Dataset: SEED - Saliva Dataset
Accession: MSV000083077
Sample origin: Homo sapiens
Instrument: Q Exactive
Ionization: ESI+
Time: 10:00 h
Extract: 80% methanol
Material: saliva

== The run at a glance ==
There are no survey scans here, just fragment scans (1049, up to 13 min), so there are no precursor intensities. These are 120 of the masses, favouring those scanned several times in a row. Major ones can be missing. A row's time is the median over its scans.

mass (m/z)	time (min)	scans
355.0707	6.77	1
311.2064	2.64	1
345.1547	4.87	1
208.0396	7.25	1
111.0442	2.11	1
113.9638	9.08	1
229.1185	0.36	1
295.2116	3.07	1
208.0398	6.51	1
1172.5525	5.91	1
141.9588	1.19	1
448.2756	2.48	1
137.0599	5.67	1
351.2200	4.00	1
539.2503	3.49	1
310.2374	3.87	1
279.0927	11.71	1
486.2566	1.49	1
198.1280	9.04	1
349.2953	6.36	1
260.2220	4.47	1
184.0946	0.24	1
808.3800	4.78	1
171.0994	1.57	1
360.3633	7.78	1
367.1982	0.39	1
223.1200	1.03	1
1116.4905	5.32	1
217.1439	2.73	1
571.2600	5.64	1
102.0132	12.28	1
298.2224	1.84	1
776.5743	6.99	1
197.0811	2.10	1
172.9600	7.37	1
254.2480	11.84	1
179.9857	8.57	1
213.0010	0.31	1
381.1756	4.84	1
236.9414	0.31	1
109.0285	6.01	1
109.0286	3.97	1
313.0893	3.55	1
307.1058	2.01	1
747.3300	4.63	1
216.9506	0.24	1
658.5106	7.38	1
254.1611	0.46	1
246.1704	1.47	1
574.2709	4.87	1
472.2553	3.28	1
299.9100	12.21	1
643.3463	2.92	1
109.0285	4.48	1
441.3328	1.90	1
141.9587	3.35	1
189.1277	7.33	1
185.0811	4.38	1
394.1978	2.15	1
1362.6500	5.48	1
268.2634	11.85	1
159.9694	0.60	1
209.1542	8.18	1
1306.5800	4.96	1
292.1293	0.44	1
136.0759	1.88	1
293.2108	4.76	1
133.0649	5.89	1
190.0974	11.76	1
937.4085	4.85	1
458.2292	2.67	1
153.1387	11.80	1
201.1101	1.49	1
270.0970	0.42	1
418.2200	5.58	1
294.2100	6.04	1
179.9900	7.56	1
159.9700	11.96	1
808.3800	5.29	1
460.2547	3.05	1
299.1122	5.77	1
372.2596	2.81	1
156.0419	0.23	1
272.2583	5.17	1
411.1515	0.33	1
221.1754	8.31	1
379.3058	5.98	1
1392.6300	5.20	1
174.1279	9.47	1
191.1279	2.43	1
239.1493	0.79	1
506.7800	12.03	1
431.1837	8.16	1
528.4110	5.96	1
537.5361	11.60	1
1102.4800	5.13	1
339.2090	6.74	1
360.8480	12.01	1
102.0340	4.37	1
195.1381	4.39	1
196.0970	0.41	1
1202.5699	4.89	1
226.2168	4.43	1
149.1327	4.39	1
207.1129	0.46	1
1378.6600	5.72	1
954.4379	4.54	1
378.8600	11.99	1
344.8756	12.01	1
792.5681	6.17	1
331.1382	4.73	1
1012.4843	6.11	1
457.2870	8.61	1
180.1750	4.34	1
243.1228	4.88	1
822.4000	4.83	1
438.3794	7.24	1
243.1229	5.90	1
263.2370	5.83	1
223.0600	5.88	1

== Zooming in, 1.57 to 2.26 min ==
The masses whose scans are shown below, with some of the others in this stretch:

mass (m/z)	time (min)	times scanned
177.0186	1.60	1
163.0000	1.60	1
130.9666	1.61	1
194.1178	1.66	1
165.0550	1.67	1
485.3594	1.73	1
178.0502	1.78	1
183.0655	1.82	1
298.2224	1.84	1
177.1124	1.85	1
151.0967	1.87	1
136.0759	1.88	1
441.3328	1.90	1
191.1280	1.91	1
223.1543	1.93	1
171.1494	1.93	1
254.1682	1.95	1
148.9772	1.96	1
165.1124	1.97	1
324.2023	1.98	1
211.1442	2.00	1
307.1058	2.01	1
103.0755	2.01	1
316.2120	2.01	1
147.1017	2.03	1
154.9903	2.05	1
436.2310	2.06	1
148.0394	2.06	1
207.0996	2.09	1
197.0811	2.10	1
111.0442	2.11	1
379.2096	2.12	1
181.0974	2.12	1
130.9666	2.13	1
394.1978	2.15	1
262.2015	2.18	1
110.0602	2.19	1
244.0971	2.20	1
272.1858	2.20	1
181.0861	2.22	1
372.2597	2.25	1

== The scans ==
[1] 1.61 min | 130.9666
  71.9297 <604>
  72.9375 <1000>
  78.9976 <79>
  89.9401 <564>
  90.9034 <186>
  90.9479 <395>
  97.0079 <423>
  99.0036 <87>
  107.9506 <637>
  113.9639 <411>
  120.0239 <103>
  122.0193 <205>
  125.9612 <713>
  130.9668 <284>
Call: Likely iron adduct ion: FeC2H5NO2+. Estimated probability 0.97.

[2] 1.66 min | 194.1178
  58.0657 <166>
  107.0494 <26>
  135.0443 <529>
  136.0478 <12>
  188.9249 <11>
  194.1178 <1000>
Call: [M]+ of C11H16NO2; best candidate, uncertain: (4-carboxyphenyl)methyl-trimethylazanium, C[N+](C)(C)Cc1ccc(C(=O)O)cc1. Estimated probability 0.58.
Assigned peaks:
  58.0657 C3H8N+
  107.0494 C7H7O+
  135.0443 C8H7O2+
  194.1178 C11H16NO2+ precursor
Possible structures for C11H16NO2 [M]+ (probability):
  (4-carboxyphenyl)methyl-trimethylazanium, C[N+](C)(C)Cc1ccc(C(=O)O)cc1, p=0.58
  (3-carboxyphenyl)methyl-trimethylazanium, C[N+](C)(C)Cc1cccc(C(=O)O)c1, p=0.06
  not listed, p=0.36

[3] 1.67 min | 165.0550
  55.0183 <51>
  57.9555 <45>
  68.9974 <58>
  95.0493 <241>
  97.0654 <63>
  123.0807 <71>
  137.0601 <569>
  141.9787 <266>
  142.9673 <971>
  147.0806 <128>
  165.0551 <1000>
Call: Tentative composition C9H9O3+.

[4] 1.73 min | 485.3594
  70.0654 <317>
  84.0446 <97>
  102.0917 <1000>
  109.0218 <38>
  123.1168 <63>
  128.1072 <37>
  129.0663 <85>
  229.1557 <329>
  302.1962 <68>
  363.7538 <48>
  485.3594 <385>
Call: Ion C26H49N2O6+, likely [M+H]+ of C26H48N2O6; structure open. Estimated probability 0.97.
Assigned peaks:
  70.0654 C4H8N+
  84.0446 C4H6NO+
  102.0917 C5H12NO+
  123.1168 C9H15+
  129.0663 C5H9N2O2+
  229.1557 C11H21N2O3+
  302.1962 C15H28NO5+
  485.3594 C26H49N2O6+ precursor
Possible structures for C26H48N2O6 [M+H]+ (probability):
  CC1(C)CC(OC(=O)CCC(=O)OC2CC(C)(C)N(CCO)C(C)(C)C2)CC(C)(C)N1CCO, p=0.45
  CC(O)N1C(C)(C)CC(OC(=O)CCC(=O)OC2CC(C)(C)N(C(C)O)C(C)(C)C2)CC1(C)C, p=0.16
  CCON1C(C)(C)CC(OC(=O)CCC(=O)OC2CC(C)(C)N(OCC)C(C)(C)C2)CC1(C)C, p=0.13
  CC1(C)CC(C(CC(=O)O)(C(=O)O)C2CC(C)(C)N(CCO)C(C)(C)C2)CC(C)(C)N1CCO, p=0.04
  not listed, p=0.22

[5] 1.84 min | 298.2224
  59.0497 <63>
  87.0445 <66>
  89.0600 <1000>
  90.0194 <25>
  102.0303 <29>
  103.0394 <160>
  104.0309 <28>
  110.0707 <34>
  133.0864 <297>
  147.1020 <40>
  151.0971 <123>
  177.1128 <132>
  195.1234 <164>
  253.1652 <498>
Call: Tentative composition C13H32NO6+. Estimated probability 0.57.
Assigned peaks:
  59.0497 C3H7O+
  87.0445 C4H7O2+
  89.0600 C4H9O2+
  103.0394 C4H7O3+
  133.0864 C6H13O3+
  151.0971 C6H15O4+
  195.1234 C8H19O5+
  253.1652 C11H25O6+

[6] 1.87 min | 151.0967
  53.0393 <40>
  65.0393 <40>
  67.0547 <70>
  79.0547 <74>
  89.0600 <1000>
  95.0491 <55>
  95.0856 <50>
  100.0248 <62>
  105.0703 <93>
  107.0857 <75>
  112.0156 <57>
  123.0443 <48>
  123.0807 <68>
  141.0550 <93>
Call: Tentatively Triethylene glycol, OCCOCCOCCO or a related isomer (C6H14O4, [M+H]+). Estimated probability 0.52. Likely class: Organooxygen compounds.
Assigned peaks:
  67.0547 C5H7+
  79.0547 C6H7+
  89.0600 C4H9O2+
Possible structures for C6H14O4 [M+H]+ (probability):
  Triethylene glycol, OCCOCCOCCO, p=0.47
  not listed, p=0.53

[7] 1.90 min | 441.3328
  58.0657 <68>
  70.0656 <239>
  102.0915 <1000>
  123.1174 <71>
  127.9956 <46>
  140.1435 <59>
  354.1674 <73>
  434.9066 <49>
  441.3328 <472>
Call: Ion C24H45N2O5+, likely [M+H]+ of C24H44N2O5; structure open. Estimated probability 0.90.
Assigned peaks:
  58.0657 C3H8N+
  70.0656 C4H8N+
  102.0915 C5H12NO+
  123.1174 C9H15+
  140.1435 C9H18N+
  441.3328 C24H45N2O5+ precursor

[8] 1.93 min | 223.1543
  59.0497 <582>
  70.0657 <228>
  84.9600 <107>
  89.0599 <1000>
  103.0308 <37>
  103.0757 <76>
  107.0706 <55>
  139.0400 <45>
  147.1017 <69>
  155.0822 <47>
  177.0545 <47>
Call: Fragments with one fitting formula: 147.1017 C7H15O3+, 107.0706 C4H11O3+, 103.0757 C5H11O2+, 89.0599 C4H9O2+, 70.0657 C4H8N+, 59.0497 C3H7O+.

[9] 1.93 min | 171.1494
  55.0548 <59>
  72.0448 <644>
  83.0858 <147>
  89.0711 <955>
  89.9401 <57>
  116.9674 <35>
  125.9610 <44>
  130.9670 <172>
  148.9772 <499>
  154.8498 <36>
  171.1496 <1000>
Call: [M+H]+ of C9H18N2O; best candidate, uncertain: 3-Cyclohexyl-1,1-dimethylurea, CN(C)C(=O)NC1CCCCC1. Estimated probability 0.58.
Assigned peaks:
  55.0548 C4H7+
  72.0448 C3H6NO+
  83.0858 C6H11+
  89.0711 C3H9N2O+
  171.1496 C9H19N2O+ precursor
Possible structures for C9H18N2O [M+H]+ (probability):
  3-Cyclohexyl-1,1-dimethylurea, CN(C)C(=O)NC1CCCCC1, p=0.58
  not listed, p=0.42

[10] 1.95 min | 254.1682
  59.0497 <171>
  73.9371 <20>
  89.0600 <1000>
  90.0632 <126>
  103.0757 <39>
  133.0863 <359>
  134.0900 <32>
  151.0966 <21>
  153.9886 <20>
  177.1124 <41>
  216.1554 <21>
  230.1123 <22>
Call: [M+H]+ of C11H24O6, probably 2,5,8,11,14-Pentaoxahexadecan-16-ol, COCCOCCOCCOCCOCCO. What was isolated is the M+1 isotope of that ion. Estimated probability 0.86.

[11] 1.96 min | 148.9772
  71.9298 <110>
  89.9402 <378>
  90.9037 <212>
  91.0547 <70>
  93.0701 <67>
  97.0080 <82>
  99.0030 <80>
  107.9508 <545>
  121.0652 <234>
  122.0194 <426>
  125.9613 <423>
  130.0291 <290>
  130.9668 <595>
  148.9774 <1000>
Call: Likely inorganic or metal-containing ion. Estimated probability 0.80.

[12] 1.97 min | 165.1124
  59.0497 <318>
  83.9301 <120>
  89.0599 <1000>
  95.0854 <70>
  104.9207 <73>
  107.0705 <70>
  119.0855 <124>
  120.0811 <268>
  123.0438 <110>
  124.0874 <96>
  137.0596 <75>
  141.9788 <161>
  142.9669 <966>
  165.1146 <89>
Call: Fragments with one fitting formula: 124.0874 C6H10N3+, 120.0811 C8H10N+, 107.0705 C4H11O3+, 89.0599 C4H9O2+, 59.0497 C3H7O+.

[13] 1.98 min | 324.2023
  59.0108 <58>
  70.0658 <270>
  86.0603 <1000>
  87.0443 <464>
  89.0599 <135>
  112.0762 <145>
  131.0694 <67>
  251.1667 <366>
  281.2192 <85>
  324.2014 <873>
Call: Tentative composition C14H30NO7+. Estimated probability 0.70.
Assigned peaks:
  70.0658 C4H8N+
  86.0603 C4H8NO+
  87.0443 C4H7O2+
  89.0599 C4H9O2+
  112.0762 C6H10NO+
  324.2014 C14H30NO7+ precursor
Possible structures for C14H29NO7 [M+H]+ (probability):
  CC(=O)NCCOCCOCCOCCOCCOCCO, p=0.21
  NCCCC(=O)OCCOCCOCCOCCOCCO (in silico), p=0.07
  CC(=O)OCCOCCOCCOCCOCCOCCN, p=0.04
  not listed, p=0.68

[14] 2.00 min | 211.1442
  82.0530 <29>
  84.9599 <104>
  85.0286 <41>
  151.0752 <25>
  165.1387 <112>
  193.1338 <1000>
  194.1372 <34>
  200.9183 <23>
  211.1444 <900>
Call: [M+H]+ of C11H18N2O2; best candidate, uncertain: 8-(1H-imidazol-5-yl)octanoic acid, O=C(O)CCCCCCCc1cnc[nH]1. Estimated probability 0.54.
Assigned peaks:
  85.0286 C4H5O2+
  165.1387 C10H17N2+
  193.1338 C11H17N2O+
  211.1444 C11H19N2O2+ precursor
Possible structures for C11H18N2O2 [M+H]+ (probability):
  8-(1H-imidazol-5-yl)octanoic acid, O=C(O)CCCCCCCc1cnc[nH]1, p=0.54
  not listed, p=0.46

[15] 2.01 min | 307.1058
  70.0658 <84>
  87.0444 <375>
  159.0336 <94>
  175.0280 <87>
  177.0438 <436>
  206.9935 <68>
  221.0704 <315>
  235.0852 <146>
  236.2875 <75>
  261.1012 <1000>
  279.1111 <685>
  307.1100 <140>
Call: Likely metal adduct ion. Estimated probability 0.57.

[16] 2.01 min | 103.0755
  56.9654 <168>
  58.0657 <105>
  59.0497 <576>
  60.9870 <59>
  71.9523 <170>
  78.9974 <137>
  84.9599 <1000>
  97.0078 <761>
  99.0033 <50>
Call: Ion formula C5H11O2+; adduct and structure open. Some main peaks are unassigned, so the spectrum may be mixed.

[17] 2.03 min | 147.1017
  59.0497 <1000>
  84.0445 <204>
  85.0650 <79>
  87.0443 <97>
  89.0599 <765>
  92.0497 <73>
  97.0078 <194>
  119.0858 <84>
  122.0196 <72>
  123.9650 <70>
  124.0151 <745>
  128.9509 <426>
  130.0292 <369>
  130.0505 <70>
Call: Ion C7H15O3+, likely [M+H]+ of C7H14O3; structure open.

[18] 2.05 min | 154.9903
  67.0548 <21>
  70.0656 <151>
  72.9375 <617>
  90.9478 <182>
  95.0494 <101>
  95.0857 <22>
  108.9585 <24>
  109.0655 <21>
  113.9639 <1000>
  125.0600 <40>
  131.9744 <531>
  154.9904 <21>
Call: Likely inorganic or metal-containing ion. Estimated probability 0.80.

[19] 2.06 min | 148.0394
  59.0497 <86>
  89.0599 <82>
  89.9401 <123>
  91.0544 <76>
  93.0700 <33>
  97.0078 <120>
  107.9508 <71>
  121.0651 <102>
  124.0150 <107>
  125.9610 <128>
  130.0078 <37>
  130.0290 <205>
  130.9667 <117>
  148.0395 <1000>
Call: Ion C8H6NO2+, likely [M+H]+ of C8H5NO2; structure open.

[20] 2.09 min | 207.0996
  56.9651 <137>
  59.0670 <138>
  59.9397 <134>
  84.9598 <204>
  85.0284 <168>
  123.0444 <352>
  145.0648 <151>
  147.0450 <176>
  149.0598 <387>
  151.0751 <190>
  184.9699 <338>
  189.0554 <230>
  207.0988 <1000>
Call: Tentative composition C10H16NaO3+. Another ion of the same compound would help confirm this.

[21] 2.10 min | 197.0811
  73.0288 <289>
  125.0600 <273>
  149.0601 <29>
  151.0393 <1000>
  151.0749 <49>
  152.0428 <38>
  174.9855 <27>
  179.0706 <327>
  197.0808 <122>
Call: [M+H]+ of C10H12O4; best candidate, uncertain: beta-Hydroxypropiovanillone, COc1cc(C(=O)CCO)ccc1O. Estimated probability 0.57. Likely class: Organooxygen compounds.
Assigned peaks:
  73.0288 C3H5O2+
  125.0600 C7H9O2+
  151.0393 C8H7O3+
  151.0749 C9H11O2+
  179.0706 C10H11O3+
  197.0808 C10H13O4+ precursor
Possible structures for C10H12O4 [M+H]+ (probability):
  beta-Hydroxypropiovanillone, COc1cc(C(=O)CCO)ccc1O, p=0.57
  3-hydroxy-1-(3-hydroxy-4-methoxyphenyl)propan-1-one, COc1ccc(C(=O)CCO)cc1O, p=0.03
  not listed, p=0.40

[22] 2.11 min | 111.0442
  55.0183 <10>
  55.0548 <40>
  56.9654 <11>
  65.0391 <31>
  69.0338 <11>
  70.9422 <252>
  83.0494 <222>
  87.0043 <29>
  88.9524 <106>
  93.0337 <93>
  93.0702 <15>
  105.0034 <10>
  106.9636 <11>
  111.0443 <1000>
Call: Ion formula C6H7O2+; adduct and structure open.

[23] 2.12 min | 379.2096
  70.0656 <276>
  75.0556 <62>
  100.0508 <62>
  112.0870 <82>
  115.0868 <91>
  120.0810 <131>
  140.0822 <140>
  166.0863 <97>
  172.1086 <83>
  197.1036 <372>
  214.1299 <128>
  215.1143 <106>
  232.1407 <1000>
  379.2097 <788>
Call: Likely Gly-Arg-Phe, NCC(=O)NC(CCCN=C(N)N)C(=O)NC(Cc1ccccc1)C(=O)O or a close isomer (C17H26N6O4, [M+H]+). Estimated probability 0.72. Likely class: Polypeptides.
Assigned peaks:
  70.0656 C4H8N+
  75.0556 C2H7N2O+
  100.0508 C3H6N3O+
  112.0870 C5H10N3+
  115.0868 C5H11N2O+
  120.0810 C8H10N+
  140.0822 C6H10N3O+
  166.0863 C9H12NO2+
  172.1086 C7H14N3O2+
  197.1036 C8H13N4O2+
  214.1299 C8H16N5O2+
  215.1143 C8H15N4O3+
  232.1407 C8H18N5O3+
  379.2097 C17H27N6O4+ precursor

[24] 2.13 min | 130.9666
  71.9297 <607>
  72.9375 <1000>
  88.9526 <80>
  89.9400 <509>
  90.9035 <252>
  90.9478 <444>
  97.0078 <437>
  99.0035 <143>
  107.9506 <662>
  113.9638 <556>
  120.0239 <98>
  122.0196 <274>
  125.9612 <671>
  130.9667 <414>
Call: Likely iron adduct ion: FeC2H5NO2+. Estimated probability 0.97.

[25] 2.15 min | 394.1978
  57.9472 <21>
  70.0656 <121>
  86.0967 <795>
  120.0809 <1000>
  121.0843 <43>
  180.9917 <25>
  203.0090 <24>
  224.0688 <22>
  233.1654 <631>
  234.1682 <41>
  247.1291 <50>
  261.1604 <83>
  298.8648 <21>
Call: Tentatively Ile-Phe-Asp, CCC(C)C(N)C(=O)NC(Cc1ccccc1)C(=O)NC(CC(=O)O)C(=O)O or a related isomer (C19H27N3O6, [M+H]+). Estimated probability 0.51. Likely class: Carboxylic acids and derivatives.
Assigned peaks:
  70.0656 C4H8N+
  86.0967 C5H12N+
  120.0809 C8H10N+
  233.1654 C14H21N2O+
  247.1291 C10H19N2O5+
  261.1604 C15H21N2O2+

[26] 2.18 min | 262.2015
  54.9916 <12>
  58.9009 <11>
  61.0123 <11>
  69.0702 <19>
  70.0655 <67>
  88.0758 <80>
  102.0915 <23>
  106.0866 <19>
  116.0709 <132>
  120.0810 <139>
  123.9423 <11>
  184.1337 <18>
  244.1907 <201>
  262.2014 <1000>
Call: Ion formula C13H28NO4+; adduct and structure open. Estimated probability 0.96.
Assigned peaks:
  69.0702 C5H9+
  70.0655 C4H8N+
  88.0758 C4H10NO+
  102.0915 C5H12NO+
  106.0866 C4H12NO2+
  116.0709 C5H10NO2+
  120.0810 C8H10N+
  184.1337 C10H18NO2+
  244.1907 C13H26NO3+
  262.2014 C13H28NO4+ precursor

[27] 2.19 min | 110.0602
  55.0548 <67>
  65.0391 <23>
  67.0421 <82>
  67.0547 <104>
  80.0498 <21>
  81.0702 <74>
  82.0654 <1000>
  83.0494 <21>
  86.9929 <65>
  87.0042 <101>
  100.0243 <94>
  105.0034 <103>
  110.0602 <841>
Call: Ion formula C6H8NO+; adduct and structure open. Estimated probability 1.00.
Assigned peaks:
  55.0548 C4H7+
  67.0547 C5H7+
  82.0654 C5H8N+
  110.0602 C6H8NO+ precursor

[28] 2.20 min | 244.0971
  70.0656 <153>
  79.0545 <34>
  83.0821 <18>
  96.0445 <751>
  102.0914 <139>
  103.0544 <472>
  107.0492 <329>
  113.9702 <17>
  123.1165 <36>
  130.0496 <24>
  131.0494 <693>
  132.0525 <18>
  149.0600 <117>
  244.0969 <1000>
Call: Ion formula C14H14NO3+; adduct and structure open. Estimated probability 0.94.
Assigned peaks:
  70.0656 C4H8N+
  79.0545 C6H7+
  96.0445 C5H6NO+
  103.0544 C8H7+
  107.0492 C7H7O+
  131.0494 C9H7O+
  149.0600 C9H9O2+
  244.0969 C14H14NO3+ precursor

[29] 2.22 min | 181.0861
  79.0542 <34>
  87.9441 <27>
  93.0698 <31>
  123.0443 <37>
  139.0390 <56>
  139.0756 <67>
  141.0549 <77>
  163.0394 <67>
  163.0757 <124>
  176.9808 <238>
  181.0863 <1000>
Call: Ion C10H13O3+, likely [M+H]+ of C10H12O3; structure open. Estimated probability 0.78.
Assigned peaks:
  79.0542 C6H7+
  93.0698 C7H9+
  123.0443 C7H7O2+
  139.0390 C7H7O3+
  139.0756 C8H11O2+
  141.0549 C7H9O3+
  163.0757 C10H11O2+
  181.0863 C10H13O3+ precursor

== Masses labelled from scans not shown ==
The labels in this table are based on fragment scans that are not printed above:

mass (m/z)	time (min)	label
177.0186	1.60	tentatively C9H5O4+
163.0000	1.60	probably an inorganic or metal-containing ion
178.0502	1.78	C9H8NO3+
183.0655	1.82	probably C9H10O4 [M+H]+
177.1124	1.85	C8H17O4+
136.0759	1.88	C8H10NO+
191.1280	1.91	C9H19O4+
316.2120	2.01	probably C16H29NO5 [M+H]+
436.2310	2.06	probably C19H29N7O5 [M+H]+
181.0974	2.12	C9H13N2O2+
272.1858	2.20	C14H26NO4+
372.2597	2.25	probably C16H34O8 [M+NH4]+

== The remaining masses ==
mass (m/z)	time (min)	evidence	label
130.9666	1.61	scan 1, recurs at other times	probably an iron adduct ion (perhaps background, or a peak's tail)
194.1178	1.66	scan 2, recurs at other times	tentatively (4-carboxyphenyl)methyl-trimethylazanium, C11H16NO2 [M]+, usually a lab contaminant (perhaps background, or a peak's tail)
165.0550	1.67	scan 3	tentatively C9H9O3+
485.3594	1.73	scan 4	probably C26H48N2O6 [M+H]+
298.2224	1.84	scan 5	tentatively C13H32NO6+
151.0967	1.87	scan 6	tentatively Triethylene glycol or an isomer, C6H14O4 [M+H]+, usually a lab contaminant
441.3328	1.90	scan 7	probably C24H44N2O5 [M+H]+
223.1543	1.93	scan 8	unlabelled
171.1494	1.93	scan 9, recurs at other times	tentatively 3-Cyclohexyl-1,1-dimethylurea, C9H18N2O [M+H]+ (perhaps background, or a peak's tail)
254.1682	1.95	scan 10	perhaps an isotope peak of C11H25O6+
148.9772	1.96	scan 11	probably an inorganic or metal-containing ion
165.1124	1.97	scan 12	unlabelled
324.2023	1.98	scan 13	tentatively C14H30NO7+
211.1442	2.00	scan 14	tentatively 8-(1H-imidazol-5-yl)octanoic acid, C11H18N2O2 [M+H]+
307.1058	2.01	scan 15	probably a metal adduct ion
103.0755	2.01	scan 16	probably C5H11O2+ (the spectrum may be mixed)
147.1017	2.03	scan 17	probably C7H14O3 [M+H]+
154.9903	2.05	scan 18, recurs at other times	probably an inorganic or metal-containing ion (perhaps background, or a peak's tail)
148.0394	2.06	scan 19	probably C8H5NO2 [M+H]+
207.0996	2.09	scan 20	tentatively C10H16NaO3+
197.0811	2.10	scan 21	tentatively beta-Hydroxypropiovanillone, C10H12O4 [M+H]+
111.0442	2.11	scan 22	probably C6H7O2+
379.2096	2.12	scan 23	likely Gly-Arg-Phe or an isomer, C17H26N6O4 [M+H]+
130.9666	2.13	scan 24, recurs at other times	probably an iron adduct ion (perhaps background, or a peak's tail)
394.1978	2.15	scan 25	tentatively Ile-Phe-Asp or an isomer, C19H27N3O6 [M+H]+
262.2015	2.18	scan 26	C13H28NO4+
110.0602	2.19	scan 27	C6H8NO+
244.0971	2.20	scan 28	C14H14NO3+
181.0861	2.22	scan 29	probably C10H12O3 [M+H]+